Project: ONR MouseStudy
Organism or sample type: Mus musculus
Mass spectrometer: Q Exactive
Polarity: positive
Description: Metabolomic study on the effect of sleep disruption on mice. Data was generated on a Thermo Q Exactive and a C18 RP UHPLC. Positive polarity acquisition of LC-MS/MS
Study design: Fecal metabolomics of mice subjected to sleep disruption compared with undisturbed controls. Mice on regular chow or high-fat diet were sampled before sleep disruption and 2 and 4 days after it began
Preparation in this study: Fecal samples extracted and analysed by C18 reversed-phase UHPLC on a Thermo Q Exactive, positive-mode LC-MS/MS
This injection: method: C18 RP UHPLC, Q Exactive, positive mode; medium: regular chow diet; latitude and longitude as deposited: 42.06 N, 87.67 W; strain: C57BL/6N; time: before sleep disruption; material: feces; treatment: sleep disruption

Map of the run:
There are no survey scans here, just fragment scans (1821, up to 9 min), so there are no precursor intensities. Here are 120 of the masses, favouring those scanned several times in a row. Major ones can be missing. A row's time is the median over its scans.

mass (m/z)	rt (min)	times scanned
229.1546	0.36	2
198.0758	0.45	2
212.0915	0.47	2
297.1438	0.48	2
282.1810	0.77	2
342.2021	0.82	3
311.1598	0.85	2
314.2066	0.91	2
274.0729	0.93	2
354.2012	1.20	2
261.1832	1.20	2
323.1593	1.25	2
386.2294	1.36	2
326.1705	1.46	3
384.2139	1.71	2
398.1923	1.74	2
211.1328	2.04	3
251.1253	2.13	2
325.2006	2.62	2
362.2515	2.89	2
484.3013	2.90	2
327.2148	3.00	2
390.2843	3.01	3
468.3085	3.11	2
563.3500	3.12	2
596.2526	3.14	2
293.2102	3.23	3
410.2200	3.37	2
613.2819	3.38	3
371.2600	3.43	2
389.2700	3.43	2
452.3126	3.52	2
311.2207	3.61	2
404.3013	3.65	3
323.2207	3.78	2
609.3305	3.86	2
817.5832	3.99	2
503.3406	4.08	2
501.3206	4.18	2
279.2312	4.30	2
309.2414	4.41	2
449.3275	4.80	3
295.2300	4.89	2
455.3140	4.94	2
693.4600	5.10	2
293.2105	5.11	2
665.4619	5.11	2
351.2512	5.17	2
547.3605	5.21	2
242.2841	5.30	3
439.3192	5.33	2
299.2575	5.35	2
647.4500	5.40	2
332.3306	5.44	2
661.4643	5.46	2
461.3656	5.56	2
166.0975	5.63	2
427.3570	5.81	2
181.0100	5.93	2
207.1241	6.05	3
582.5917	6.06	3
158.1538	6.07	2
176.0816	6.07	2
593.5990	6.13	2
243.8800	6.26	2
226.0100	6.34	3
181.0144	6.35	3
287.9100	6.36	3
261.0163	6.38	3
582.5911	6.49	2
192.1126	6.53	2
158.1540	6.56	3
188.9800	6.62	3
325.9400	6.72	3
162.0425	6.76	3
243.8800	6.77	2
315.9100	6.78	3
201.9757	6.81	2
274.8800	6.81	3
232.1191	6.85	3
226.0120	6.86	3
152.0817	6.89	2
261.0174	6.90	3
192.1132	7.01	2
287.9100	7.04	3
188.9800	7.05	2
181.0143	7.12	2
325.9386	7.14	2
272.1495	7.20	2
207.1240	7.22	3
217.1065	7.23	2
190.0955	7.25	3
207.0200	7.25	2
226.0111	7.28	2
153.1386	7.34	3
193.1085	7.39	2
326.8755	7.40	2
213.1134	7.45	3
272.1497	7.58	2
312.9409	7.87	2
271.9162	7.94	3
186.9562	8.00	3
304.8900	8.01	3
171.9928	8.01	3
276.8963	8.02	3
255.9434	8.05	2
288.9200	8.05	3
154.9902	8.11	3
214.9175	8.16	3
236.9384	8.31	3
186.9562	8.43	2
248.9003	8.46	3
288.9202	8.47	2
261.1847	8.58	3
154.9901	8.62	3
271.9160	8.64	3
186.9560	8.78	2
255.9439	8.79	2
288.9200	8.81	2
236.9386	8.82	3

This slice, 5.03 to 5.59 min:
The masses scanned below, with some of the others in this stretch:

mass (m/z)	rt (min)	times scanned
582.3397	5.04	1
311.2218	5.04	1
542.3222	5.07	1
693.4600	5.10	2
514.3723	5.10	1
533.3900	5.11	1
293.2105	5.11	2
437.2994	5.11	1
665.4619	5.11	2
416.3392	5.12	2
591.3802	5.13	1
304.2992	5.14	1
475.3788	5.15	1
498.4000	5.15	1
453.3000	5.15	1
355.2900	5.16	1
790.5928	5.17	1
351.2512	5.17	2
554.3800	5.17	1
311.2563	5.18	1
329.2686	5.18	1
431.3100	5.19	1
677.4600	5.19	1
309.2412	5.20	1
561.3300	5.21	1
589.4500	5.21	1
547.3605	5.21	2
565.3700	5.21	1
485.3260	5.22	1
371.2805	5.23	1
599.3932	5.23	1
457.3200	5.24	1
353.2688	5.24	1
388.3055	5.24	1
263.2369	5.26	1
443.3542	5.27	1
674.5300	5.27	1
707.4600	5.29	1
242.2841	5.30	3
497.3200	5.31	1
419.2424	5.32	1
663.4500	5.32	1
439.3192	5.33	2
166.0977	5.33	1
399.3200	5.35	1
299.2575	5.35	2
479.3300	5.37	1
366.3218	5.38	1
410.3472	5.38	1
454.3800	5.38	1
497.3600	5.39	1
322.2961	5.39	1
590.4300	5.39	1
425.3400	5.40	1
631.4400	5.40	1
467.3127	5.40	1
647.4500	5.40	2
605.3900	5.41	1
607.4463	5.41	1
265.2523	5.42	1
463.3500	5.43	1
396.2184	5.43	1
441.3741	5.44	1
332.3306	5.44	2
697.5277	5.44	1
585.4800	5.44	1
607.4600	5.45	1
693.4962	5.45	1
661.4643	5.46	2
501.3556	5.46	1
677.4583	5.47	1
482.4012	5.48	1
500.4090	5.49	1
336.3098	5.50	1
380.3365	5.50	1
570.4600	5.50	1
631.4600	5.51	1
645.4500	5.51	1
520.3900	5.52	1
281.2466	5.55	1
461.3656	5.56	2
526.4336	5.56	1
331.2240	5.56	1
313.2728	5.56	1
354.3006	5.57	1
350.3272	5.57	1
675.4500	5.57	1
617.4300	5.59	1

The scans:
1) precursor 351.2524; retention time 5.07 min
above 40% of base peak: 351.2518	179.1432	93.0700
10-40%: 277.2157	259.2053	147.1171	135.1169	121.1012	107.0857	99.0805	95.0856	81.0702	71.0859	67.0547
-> Ion formula C21H35O4+; adduct and structure open. (p = 1.00).
Peaks:
  m/z 351.2518 precursor
  m/z 277.2157 C18H29O2+ (C3H6O2 lost)
  m/z 259.2053 C18H27O+ (C3H8O3 lost)
  m/z 179.1432 C12H19O+
  m/z 147.1171 C11H15+
  m/z 135.1169 C10H15+
  m/z 107.0857 C8H11+
  m/z 99.0805 C6H11O+
  m/z 95.0856 C7H11+
  m/z 93.0700 C7H9+
  m/z 81.0702 C6H9+
  m/z 71.0859 C5H11+
  m/z 67.0547 C5H7+

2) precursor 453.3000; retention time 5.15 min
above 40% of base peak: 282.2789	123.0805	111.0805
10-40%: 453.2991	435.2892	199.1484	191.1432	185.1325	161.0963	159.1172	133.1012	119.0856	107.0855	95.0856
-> Ion formula C29H41O4+; adduct and structure open. (p = 0.96).
Peaks:
  m/z 453.2991 precursor
  m/z 435.2892 C29H39O3+ (H2O lost)
  m/z 199.1484 C15H19+
  m/z 191.1432 C13H19O+
  m/z 185.1325 C14H17+
  m/z 161.0963 C11H13O+
  m/z 159.1172 C12H15+
  m/z 133.1012 C10H13+
  m/z 123.0805 C8H11O+
  m/z 119.0856 C9H11+
  m/z 111.0805 C7H11O+
  m/z 107.0855 C8H11+
  m/z 95.0856 C7H11+

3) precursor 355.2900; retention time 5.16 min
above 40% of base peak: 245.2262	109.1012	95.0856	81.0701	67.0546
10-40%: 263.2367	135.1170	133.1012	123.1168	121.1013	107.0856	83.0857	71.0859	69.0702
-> By mass alone: 135.1170 C10H15+, 133.1012 C10H13+, 123.1168 C9H15+, 109.1012 C8H13+, 107.0856 C8H11+, 95.0856 C7H11+, 83.0857 C6H11+, 81.0701 C6H9+, 71.0859 C5H11+, 69.0702 C5H9+, 67.0546 C5H7+. Formula: undetermined. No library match.

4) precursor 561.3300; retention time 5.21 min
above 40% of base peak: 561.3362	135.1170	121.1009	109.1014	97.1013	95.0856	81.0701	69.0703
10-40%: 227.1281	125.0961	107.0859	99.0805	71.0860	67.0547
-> By mass alone: 135.1170 C10H15+, 109.1014 C8H13+, 107.0859 C8H11+, 97.1013 C7H13+, 95.0856 C7H11+, 81.0701 C6H9+, 71.0860 C5H11+, 69.0703 C5H9+, 67.0547 C5H7+. Ranked ion formulas (unconfirmed): C28H49O11+ 0.09. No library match.

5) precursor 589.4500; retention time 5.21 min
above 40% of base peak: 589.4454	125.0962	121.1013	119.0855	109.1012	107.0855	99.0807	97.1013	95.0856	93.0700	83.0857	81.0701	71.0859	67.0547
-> Ion formula C36H61O6+; adduct and structure open. (p = 0.99).
Peaks:
  m/z 589.4454 precursor
  m/z 125.0962 C8H13O+
  m/z 119.0855 C9H11+
  m/z 109.1012 C8H13+
  m/z 107.0855 C8H11+
  m/z 99.0807 C6H11O+
  m/z 97.1013 C7H13+
  m/z 95.0856 C7H11+
  m/z 93.0700 C7H9+
  m/z 83.0857 C6H11+
  m/z 81.0701 C6H9+
  m/z 71.0859 C5H11+
  m/z 67.0547 C5H7+

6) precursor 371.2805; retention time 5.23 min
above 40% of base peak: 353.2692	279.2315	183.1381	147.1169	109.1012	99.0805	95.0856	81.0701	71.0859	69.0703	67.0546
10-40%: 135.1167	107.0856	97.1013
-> Tentatively the lipid MG 18:2;O (C21H38O5, [M+H]+). (p = 0.54).
Peaks:
  m/z 353.2692 C21H37O4+ (H2O lost)
  m/z 279.2315 C18H31O2+ (C3H8O3 lost)
  m/z 183.1381 C11H19O2+
  m/z 147.1169 C11H15+
  m/z 135.1167 C10H15+
  m/z 109.1012 C8H13+
  m/z 107.0856 C8H11+
  m/z 99.0805 C6H11O+
  m/z 97.1013 C7H13+
  m/z 95.0856 C7H11+
  m/z 81.0701 C6H9+
  m/z 71.0859 C5H11+
  m/z 69.0703 C5H9+
  m/z 67.0546 C5H7+

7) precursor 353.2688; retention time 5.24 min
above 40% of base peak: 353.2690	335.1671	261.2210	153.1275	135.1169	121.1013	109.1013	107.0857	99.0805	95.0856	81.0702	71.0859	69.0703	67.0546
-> Comes out with scan 6, and together they fit one molecule, C21H38O5, as [M+H]+ there and [M+H-H2O]+ here. So this ion is probably C21H37O4+.
Peaks:
  m/z 353.2690 precursor
  m/z 261.2210 C18H29O+ (C3H8O3 lost)
  m/z 153.1275 C10H17O+
  m/z 135.1169 C10H15+
  m/z 109.1013 C8H13+
  m/z 107.0857 C8H11+
  m/z 99.0805 C6H11O+
  m/z 95.0856 C7H11+
  m/z 81.0702 C6H9+
  m/z 71.0859 C5H11+
  m/z 69.0703 C5H9+
  m/z 67.0546 C5H7+

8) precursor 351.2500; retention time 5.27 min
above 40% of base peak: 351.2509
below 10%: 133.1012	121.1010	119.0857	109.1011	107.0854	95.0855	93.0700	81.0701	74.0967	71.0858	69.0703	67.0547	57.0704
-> Ion formula probably C19H36NaO4+. (p = 0.65).
Peaks:
  m/z 351.2509 precursor
  m/z 133.1012 C10H13+
  m/z 119.0857 C9H11+
  m/z 109.1011 C8H13+
  m/z 107.0854 C8H11+
  m/z 95.0855 C7H11+
  m/z 93.0700 C7H9+
  m/z 81.0701 C6H9+
  m/z 71.0858 C5H11+
  m/z 69.0703 C5H9+
  m/z 67.0547 C5H7+
  m/z 57.0704 C4H9+

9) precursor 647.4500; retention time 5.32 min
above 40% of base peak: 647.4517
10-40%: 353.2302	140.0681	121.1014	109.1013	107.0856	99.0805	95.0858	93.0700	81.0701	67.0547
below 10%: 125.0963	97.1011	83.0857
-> Ion formula probably C36H64NaO8+. A better scan would help confirm this. (p = 0.77).
Peaks:
  m/z 647.4517 precursor
  m/z 125.0963 C8H13O+
  m/z 109.1013 C8H13+
  m/z 107.0856 C8H11+
  m/z 99.0805 C6H11O+
  m/z 97.1011 C7H13+
  m/z 95.0858 C7H11+
  m/z 93.0700 C7H9+
  m/z 83.0857 C6H11+
  m/z 81.0701 C6H9+
  m/z 67.0547 C5H7+

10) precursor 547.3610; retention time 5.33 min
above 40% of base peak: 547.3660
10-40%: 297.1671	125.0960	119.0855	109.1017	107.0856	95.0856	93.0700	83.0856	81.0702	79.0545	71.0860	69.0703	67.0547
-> By mass alone: 119.0855 C9H11+, 109.1017 C8H13+, 107.0856 C8H11+, 95.0856 C7H11+, 93.0700 C7H9+, 83.0856 C6H11+, 81.0702 C6H9+, 79.0545 C6H7+, 71.0860 C5H11+, 69.0703 C5H9+, 67.0547 C5H7+. Ranked ion formulas (unconfirmed): C27H51N2O9+ 0.20; C30H52NaO7+ 0.09. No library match.

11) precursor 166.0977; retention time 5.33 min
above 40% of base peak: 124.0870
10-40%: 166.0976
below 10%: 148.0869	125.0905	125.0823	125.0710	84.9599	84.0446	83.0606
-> Ion C8H12N3O+, likely [M+H]+ of C8H11N3O; structure open. (p = 0.89).
Peaks:
  m/z 166.0976 precursor
  m/z 148.0869 C8H10N3+ (H2O lost)
  m/z 125.0710 C6H9N2O+ (C2H3N lost)
  m/z 124.0870 C6H10N3+ (C2H2O lost)
  m/z 84.0446 C4H6NO+ (C4H6N2 lost)
  m/z 83.0606 C4H7N2+ (C4H5NO lost)
Chance of each structure for C8H11N3O [M+H]+:
  N-(2,5-dimethylpyrimidin-4-yl)acetamide, CC(=O)Nc1nc(C)ncc1C (in silico), p=0.09
  CC(=O)Nc1cnc(C)nc1C (in silico), p=0.04
  CC(=O)Nc1nc(C)cnc1C (in silico), p=0.04
  none of these, p=0.83

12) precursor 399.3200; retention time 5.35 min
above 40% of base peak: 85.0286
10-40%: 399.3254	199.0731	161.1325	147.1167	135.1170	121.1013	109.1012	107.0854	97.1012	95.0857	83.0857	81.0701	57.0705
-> Formula only (level 4): C22H42N2O4, [M+H]+.
Peaks:
  m/z 399.3254 precursor
  m/z 161.1325 C12H17+
  m/z 147.1167 C11H15+
  m/z 135.1170 C10H15+
  m/z 109.1012 C8H13+
  m/z 107.0854 C8H11+
  m/z 97.1012 C7H13+
  m/z 95.0857 C7H11+
  m/z 85.0286 C4H5O2+
  m/z 83.0857 C6H11+
  m/z 81.0701 C6H9+
  m/z 57.0705 C4H9+

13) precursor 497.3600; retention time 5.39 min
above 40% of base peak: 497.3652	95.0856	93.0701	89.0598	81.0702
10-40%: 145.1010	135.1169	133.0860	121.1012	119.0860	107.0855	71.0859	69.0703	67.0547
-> Ion formula probably C32H49O4+. (p = 0.51).
Peaks:
  m/z 497.3652 precursor
  m/z 145.1010 C11H13+
  m/z 135.1169 C10H15+
  m/z 119.0860 C9H11+
  m/z 107.0855 C8H11+
  m/z 95.0856 C7H11+
  m/z 93.0701 C7H9+
  m/z 81.0702 C6H9+
  m/z 71.0859 C5H11+
  m/z 69.0703 C5H9+
  m/z 67.0547 C5H7+

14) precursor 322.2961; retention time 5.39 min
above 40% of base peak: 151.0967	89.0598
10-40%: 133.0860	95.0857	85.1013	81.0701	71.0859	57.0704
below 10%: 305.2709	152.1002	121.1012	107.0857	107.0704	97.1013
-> Tentatively 2-[2-(2-undecoxyethoxy)ethoxy]ethanol, CCCCCCCCCCCOCCOCCOCCO or a related isomer (C17H36O4, [M+NH4]+). (p = 0.70). Likely class: Organooxygen compounds.
Peaks:
  m/z 305.2709 C17H37O4+ (NH3 lost)
  m/z 151.0967 C6H15O4+
  m/z 107.0857 C8H11+
  m/z 107.0704 C4H11O3+
  m/z 97.1013 C7H13+
  m/z 95.0857 C7H11+
  m/z 85.1013 C6H13+
  m/z 81.0701 C6H9+
  m/z 71.0859 C5H11+
  m/z 57.0704 C4H9+

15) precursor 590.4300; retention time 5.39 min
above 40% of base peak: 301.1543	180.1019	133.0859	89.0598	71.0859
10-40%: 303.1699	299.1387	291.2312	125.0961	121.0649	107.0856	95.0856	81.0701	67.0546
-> Ion formula probably C31H60NO9+. A better scan would help confirm this. (p = 0.58).
Peaks:
  m/z 291.2312 C19H31O2+
  m/z 180.1019 C10H14NO2+
  m/z 125.0961 C8H13O+
  m/z 121.0649 C8H9O+
  m/z 107.0856 C8H11+
  m/z 95.0856 C7H11+
  m/z 81.0701 C6H9+
  m/z 71.0859 C5H11+
  m/z 67.0546 C5H7+

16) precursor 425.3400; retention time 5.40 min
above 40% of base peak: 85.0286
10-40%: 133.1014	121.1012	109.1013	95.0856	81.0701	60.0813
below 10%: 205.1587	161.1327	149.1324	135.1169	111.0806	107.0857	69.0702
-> Ion formula probably C29H45O2+. (p = 0.70).
Peaks:
  m/z 205.1587 C14H21O+
  m/z 161.1327 C12H17+
  m/z 149.1324 C11H17+
  m/z 135.1169 C10H15+
  m/z 133.1014 C10H13+
  m/z 111.0806 C7H11O+
  m/z 109.1013 C8H13+
  m/z 107.0857 C8H11+
  m/z 95.0856 C7H11+
  m/z 85.0286 C4H5O2+
  m/z 81.0701 C6H9+
  m/z 69.0702 C5H9+

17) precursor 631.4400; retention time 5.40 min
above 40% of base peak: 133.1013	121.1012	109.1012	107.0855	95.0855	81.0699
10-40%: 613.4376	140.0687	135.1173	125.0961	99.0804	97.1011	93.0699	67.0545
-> By mass alone: 135.1173 C10H15+, 133.1013 C10H13+, 109.1012 C8H13+, 107.0855 C8H11+, 97.1011 C7H13+, 95.0855 C7H11+, 93.0699 C7H9+, 81.0699 C6H9+, 67.0545 C5H7+. Ranked ion formulas (unconfirmed): C34H63O10+ 0.39. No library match.

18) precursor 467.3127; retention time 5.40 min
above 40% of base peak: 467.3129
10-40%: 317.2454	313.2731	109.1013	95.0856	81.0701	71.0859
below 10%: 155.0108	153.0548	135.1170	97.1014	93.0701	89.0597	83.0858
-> Ion formula probably C30H43O4+. A better scan would help confirm this. (p = 0.60).
Peaks:
  m/z 467.3129 precursor
  m/z 317.2454 C21H33O2+
  m/z 313.2731 C19H37O3+
  m/z 153.0548 C8H9O3+
  m/z 135.1170 C10H15+
  m/z 109.1013 C8H13+
  m/z 97.1014 C7H13+
  m/z 95.0856 C7H11+
  m/z 93.0701 C7H9+
  m/z 83.0858 C6H11+
  m/z 81.0701 C6H9+
  m/z 71.0859 C5H11+

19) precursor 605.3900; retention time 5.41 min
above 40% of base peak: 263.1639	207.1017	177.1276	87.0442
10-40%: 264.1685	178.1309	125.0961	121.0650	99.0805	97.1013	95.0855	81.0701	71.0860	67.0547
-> By mass alone: 97.1013 C7H13+, 95.0855 C7H11+, 87.0442 C4H7O2+, 81.0701 C6H9+, 71.0860 C5H11+, 67.0547 C5H7+. Ranked ion formulas (unconfirmed): C31H57O11+ 0.42. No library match.

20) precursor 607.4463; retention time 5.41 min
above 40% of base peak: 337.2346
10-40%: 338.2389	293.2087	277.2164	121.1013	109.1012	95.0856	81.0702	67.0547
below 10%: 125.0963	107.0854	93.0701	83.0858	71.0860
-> By mass alone: 109.1012 C8H13+, 107.0854 C8H11+, 95.0856 C7H11+, 93.0701 C7H9+, 83.0858 C6H11+, 81.0702 C6H9+, 71.0860 C5H11+, 67.0547 C5H7+. Formula: undetermined. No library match.

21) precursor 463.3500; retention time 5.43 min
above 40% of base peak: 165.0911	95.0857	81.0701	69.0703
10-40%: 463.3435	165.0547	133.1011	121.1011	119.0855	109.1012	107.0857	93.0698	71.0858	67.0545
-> By mass alone: 133.1011 C10H13+, 119.0855 C9H11+, 109.1012 C8H13+, 107.0857 C8H11+, 95.0857 C7H11+, 93.0698 C7H9+, 81.0701 C6H9+, 71.0858 C5H11+, 69.0703 C5H9+, 67.0545 C5H7+. Ranked ion formulas (unconfirmed): C27H47N2O4+ 0.21. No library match.

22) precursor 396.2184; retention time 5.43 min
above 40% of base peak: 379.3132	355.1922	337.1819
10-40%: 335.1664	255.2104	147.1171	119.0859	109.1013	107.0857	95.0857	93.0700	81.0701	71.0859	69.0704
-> By mass alone: 147.1171 C11H15+, 119.0859 C9H11+, 109.1013 C8H13+, 107.0857 C8H11+, 95.0857 C7H11+, 93.0700 C7H9+, 81.0701 C6H9+, 71.0859 C5H11+, 69.0704 C5H9+. Formula: undetermined. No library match.

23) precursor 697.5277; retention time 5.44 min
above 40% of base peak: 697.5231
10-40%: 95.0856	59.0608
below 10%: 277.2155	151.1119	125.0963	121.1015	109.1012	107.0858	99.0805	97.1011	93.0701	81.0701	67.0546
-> By mass alone: 109.1012 C8H13+, 107.0858 C8H11+, 97.1011 C7H13+, 95.0856 C7H11+, 93.0701 C7H9+, 81.0701 C6H9+, 67.0546 C5H7+, 59.0608 C2H7N2+. Ranked ion formulas (unconfirmed): C39H74N2O6P+ 0.10. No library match.

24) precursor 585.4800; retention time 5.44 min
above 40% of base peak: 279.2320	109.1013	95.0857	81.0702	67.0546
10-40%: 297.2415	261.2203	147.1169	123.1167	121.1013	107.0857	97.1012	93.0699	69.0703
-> By mass alone: 147.1169 C11H15+, 123.1167 C9H15+, 109.1013 C8H13+, 107.0857 C8H11+, 97.1012 C7H13+, 95.0857 C7H11+, 93.0699 C7H9+, 81.0702 C6H9+, 69.0703 C5H9+, 67.0546 C5H7+. Formula: undetermined. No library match.

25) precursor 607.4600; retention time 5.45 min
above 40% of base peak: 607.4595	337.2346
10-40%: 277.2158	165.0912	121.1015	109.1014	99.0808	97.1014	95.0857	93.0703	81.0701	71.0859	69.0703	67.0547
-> Ion formula probably C36H63O7+. This ion alone may not settle the call. (p = 0.88).
Peaks:
  m/z 607.4595 precursor
  m/z 277.2158 C18H29O2+
  m/z 165.0912 C10H13O2+
  m/z 109.1014 C8H13+
  m/z 99.0808 C6H11O+
  m/z 97.1014 C7H13+
  m/z 95.0857 C7H11+
  m/z 93.0703 C7H9+
  m/z 81.0701 C6H9+
  m/z 71.0859 C5H11+
  m/z 69.0703 C5H9+
  m/z 67.0547 C5H7+

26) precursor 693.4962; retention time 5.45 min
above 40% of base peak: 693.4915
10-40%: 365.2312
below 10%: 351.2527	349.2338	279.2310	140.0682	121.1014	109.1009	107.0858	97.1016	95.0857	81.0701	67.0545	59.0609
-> By mass alone: 109.1009 C8H13+, 107.0858 C8H11+, 97.1016 C7H13+, 95.0857 C7H11+, 81.0701 C6H9+, 67.0545 C5H7+, 59.0609 C2H7N2+. Formula: undetermined. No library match.

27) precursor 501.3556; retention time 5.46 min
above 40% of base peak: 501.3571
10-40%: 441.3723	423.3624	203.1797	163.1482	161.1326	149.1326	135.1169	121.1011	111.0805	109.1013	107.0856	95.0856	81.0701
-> Ion formula probably C29H50NaO5+. (p = 0.50).
Peaks:
  m/z 501.3571 precursor
  m/z 423.3624 C28H48NaO+ (CH2O4 lost)
  m/z 203.1797 C15H23+
  m/z 163.1482 C12H19+
  m/z 161.1326 C12H17+
  m/z 149.1326 C11H17+
  m/z 135.1169 C10H15+
  m/z 111.0805 C7H11O+
  m/z 109.1013 C8H13+
  m/z 107.0856 C8H11+
  m/z 95.0856 C7H11+
  m/z 81.0701 C6H9+

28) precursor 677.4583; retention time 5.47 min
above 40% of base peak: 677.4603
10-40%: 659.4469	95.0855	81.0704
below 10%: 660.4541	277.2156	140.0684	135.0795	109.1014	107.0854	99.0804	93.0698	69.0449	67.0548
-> Precursor loses H2O to 659.4469. By mass alone: 109.1014 C8H13+, 107.0854 C8H11+, 95.0855 C7H11+, 93.0698 C7H9+, 81.0704 C6H9+, 69.0449 C3H5N2+, 67.0548 C5H7+. Ranked ion formulas (unconfirmed): C34H65N2O11+ 0.24; C35H61N6O7+ 0.10. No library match.

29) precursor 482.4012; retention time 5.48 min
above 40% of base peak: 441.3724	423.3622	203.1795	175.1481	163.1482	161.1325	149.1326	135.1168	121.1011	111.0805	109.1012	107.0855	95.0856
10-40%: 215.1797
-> Ion formula probably C25H56NO7+. (p = 0.88). Likely class: Organooxygen compounds. A better scan would help confirm this.
Peaks:
  m/z 215.1797 C16H23+
  m/z 203.1795 C15H23+
  m/z 175.1481 C13H19+
  m/z 163.1482 C12H19+
  m/z 161.1325 C12H17+
  m/z 149.1326 C11H17+
  m/z 135.1168 C10H15+
  m/z 111.0805 C7H11O+
  m/z 109.1012 C8H13+
  m/z 107.0855 C8H11+
  m/z 95.0856 C7H11+

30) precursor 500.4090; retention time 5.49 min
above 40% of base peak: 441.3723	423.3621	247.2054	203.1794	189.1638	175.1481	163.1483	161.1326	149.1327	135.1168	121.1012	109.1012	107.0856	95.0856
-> Ion formula probably C32H54NO3+. (p = 0.76).
Peaks:
  m/z 441.3723 C30H49O2+ (C2H5NO lost)
  m/z 423.3621 C30H47O+ (C2H7NO2 lost)
  m/z 247.2054 C17H27O+
  m/z 203.1794 C15H23+
  m/z 189.1638 C14H21+
  m/z 175.1481 C13H19+
  m/z 163.1483 C12H19+
  m/z 161.1326 C12H17+
  m/z 149.1327 C11H17+
  m/z 135.1168 C10H15+
  m/z 109.1012 C8H13+
  m/z 107.0856 C8H11+
  m/z 95.0856 C7H11+

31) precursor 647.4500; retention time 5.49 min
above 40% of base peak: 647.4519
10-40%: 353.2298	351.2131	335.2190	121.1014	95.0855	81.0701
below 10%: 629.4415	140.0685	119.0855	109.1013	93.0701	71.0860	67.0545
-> Ion formula probably C36H64NaO8+. A better scan would help confirm this. (p = 0.87).
Peaks:
  m/z 647.4519 precursor
  m/z 629.4415 C36H62NaO7+ (H2O lost)
  m/z 353.2298 C18H34NaO5+
  m/z 335.2190 C18H32NaO4+
  m/z 119.0855 C9H11+
  m/z 109.1013 C8H13+
  m/z 95.0855 C7H11+
  m/z 93.0701 C7H9+
  m/z 81.0701 C6H9+
  m/z 71.0860 C5H11+
  m/z 67.0545 C5H7+

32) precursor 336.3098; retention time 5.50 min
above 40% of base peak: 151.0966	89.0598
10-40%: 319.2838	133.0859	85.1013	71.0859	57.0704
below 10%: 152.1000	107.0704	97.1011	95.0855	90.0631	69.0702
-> [M+NH4]+ of C18H38O4; probably Triethylene Glycol Monododecyl Ether, CCCCCCCCCCCCOCCOCCOCCO or a near isomer. (p = 0.79). Likely class: Organooxygen compounds.
Peaks:
  m/z 319.2838 C18H39O4+ (NH3 lost)
  m/z 151.0966 C6H15O4+
  m/z 107.0704 C4H11O3+
  m/z 95.0855 C7H11+
  m/z 85.1013 C6H13+
  m/z 71.0859 C5H11+
  m/z 57.0704 C4H9+

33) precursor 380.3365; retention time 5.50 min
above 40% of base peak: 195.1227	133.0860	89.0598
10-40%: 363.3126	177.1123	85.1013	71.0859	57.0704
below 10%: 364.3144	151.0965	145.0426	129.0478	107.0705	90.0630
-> [M+NH4]+ of C20H42O5; probably 3,6,9,12-Tetraoxatetracosan-1-ol, CCCCCCCCCCCCOCCOCCOCCOCCO or a near isomer. (p = 0.79). Likely class: Organooxygen compounds.
Peaks:
  m/z 363.3126 C20H43O5+ (NH3 lost)
  m/z 195.1227 C8H19O5+
  m/z 151.0965 C6H15O4+
  m/z 107.0705 C4H11O3+
  m/z 85.1013 C6H13+
  m/z 71.0859 C5H11+
  m/z 57.0704 C4H9+

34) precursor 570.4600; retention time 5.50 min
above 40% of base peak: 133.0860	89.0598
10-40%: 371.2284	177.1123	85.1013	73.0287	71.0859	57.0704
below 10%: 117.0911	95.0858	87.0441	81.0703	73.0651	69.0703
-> Tentatively CCCCCCCCCCCCCOCCOCCOCCOCCOCCOCCOCCOCCO or a related isomer (C29H60O9, [M+NH4]+). (p = 0.53).
Peaks:
  m/z 371.2284 C16H35O9+
  m/z 177.1123 C8H17O4+
  m/z 133.0860 C6H13O3+
  m/z 117.0911 C6H13O2+
  m/z 95.0858 C7H11+
  m/z 89.0598 C4H9O2+
  m/z 87.0441 C4H7O2+
  m/z 85.1013 C6H13+
  m/z 81.0703 C6H9+
  m/z 73.0651 C4H9O+
  m/z 73.0287 C3H5O2+
  m/z 71.0859 C5H11+
  m/z 69.0703 C5H9+
  m/z 57.0704 C4H9+

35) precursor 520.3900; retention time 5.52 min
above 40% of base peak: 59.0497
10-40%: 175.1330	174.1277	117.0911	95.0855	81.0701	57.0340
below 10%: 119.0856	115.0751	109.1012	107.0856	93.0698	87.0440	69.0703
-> By mass alone: 174.1277 C12H16N+, 119.0856 C9H11+, 109.1012 C8H13+, 107.0856 C8H11+, 95.0855 C7H11+, 93.0698 C7H9+, 87.0440 C4H7O2+, 81.0701 C6H9+, 69.0703 C5H9+, 59.0497 C3H7O+, 57.0340 C3H5O+. Ranked ion formulas (unconfirmed): C31H55NO3P+ 0.09. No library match.

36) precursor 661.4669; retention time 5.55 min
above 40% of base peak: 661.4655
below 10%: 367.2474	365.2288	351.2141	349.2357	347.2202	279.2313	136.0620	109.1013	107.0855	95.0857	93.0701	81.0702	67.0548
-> Ion formula probably C37H66NaO8+. This ion alone may not settle the call. (p = 0.71).
Peaks:
  m/z 661.4655 precursor
  m/z 365.2288 C19H34NaO5+
  m/z 351.2141 C18H32NaO5+
  m/z 109.1013 C8H13+
  m/z 107.0855 C8H11+
  m/z 95.0857 C7H11+
  m/z 93.0701 C7H9+
  m/z 81.0702 C6H9+
  m/z 67.0548 C5H7+

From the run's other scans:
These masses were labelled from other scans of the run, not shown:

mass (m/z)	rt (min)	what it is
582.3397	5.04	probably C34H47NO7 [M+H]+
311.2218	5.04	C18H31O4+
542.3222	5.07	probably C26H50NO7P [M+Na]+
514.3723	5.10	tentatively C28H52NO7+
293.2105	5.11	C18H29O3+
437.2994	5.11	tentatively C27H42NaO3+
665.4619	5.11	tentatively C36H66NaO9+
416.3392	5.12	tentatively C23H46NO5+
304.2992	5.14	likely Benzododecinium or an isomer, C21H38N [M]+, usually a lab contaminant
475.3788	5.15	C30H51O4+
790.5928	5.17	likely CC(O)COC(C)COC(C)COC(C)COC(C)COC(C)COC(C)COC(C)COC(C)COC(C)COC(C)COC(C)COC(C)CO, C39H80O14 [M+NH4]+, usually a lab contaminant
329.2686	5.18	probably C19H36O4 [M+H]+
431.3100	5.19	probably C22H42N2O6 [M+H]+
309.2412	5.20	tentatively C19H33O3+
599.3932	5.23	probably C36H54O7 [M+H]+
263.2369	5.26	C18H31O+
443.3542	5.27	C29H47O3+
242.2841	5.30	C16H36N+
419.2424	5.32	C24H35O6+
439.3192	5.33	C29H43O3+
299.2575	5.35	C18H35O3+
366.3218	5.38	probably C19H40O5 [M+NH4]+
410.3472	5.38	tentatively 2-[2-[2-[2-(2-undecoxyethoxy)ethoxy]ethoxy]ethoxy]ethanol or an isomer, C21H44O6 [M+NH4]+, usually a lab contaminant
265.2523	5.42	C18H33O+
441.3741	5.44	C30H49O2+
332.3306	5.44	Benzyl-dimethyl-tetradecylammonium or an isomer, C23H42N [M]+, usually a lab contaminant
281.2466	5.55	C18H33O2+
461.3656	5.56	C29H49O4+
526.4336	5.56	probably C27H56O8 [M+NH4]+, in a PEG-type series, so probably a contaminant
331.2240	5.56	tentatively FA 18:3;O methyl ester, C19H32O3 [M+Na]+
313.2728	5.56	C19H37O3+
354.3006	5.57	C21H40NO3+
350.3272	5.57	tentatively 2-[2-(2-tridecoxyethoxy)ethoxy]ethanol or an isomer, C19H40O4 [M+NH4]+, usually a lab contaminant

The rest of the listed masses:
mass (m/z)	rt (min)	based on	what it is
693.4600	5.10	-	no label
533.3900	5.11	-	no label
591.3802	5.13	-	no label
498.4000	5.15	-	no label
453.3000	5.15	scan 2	C29H41O4+
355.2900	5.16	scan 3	no label
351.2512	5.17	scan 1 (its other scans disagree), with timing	C21H35O4+, though it may just be [M+Na]+ of the molecule that gives 329.2686 (C19H36O4)
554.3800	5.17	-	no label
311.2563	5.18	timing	probably [M+H-H2O]+ of the molecule that gives 329.2686 (C19H36O4)
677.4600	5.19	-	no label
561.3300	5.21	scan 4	no label
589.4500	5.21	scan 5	C36H61O6+
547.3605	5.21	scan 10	no label
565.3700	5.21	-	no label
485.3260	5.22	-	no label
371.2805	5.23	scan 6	tentatively MG 18:2;O, C21H38O5 [M+H]+
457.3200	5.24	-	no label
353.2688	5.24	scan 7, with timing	probably [M+H-H2O]+ of the molecule that gives 371.2805 (tentatively MG 18:2;O)
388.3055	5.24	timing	probably [M+NH4]+ of the molecule that gives 371.2805 (tentatively MG 18:2;O)
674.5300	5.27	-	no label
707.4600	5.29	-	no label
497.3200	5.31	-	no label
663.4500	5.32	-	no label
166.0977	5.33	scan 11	probably C8H11N3O [M+H]+
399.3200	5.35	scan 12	probably C22H42N2O4 [M+H]+
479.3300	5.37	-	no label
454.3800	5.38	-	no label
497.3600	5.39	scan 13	tentatively C32H49O4+
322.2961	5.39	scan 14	tentatively 2-[2-(2-undecoxyethoxy)ethoxy]ethanol or an isomer, C17H36O4 [M+NH4]+, usually a lab contaminant
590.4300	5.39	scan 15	tentatively C31H60NO9+
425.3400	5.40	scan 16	tentatively C29H45O2+
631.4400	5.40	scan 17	no label
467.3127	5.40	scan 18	tentatively C30H43O4+
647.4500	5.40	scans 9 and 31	tentatively C36H64NaO8+
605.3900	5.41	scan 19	no label
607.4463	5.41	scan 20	no label
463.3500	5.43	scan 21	no label
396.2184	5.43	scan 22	no label
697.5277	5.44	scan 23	no label
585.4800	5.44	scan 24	no label
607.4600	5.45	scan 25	tentatively C36H63O7+
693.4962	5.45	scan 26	no label
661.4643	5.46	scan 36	tentatively C37H66NaO8+
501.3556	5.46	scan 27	tentatively C29H50NaO5+
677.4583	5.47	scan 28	no label
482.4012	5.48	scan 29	tentatively C25H56NO7+
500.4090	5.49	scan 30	tentatively C32H54NO3+
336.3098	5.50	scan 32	likely Triethylene Glycol Monododecyl Ether or an isomer, C18H38O4 [M+NH4]+, usually a lab contaminant
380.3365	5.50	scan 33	likely 3,6,9,12-Tetraoxatetracosan-1-ol or an isomer, C20H42O5 [M+NH4]+, usually a lab contaminant
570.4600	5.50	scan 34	tentatively CCCCCCCCCCCCCOCCOCCOCCOCCOCCOCCOCCOCCO or an isomer, C29H60O9 [M+NH4]+, usually a lab contaminant
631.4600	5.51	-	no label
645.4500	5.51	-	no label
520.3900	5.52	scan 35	no label
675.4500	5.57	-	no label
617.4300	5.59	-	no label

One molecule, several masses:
- At 5.18 min, 2 masses probably come from one molecule, C19H36O4: 329.2686 [M+H]+ and 311.2563 [M+H-H2O]+.
- At 5.23 min, 3 masses probably come from one molecule, tentatively MG 18:2;O (C21H38O5): 371.2805 [M+H]+, 388.3055 [M+NH4]+ and 353.2688 [M+H-H2O]+.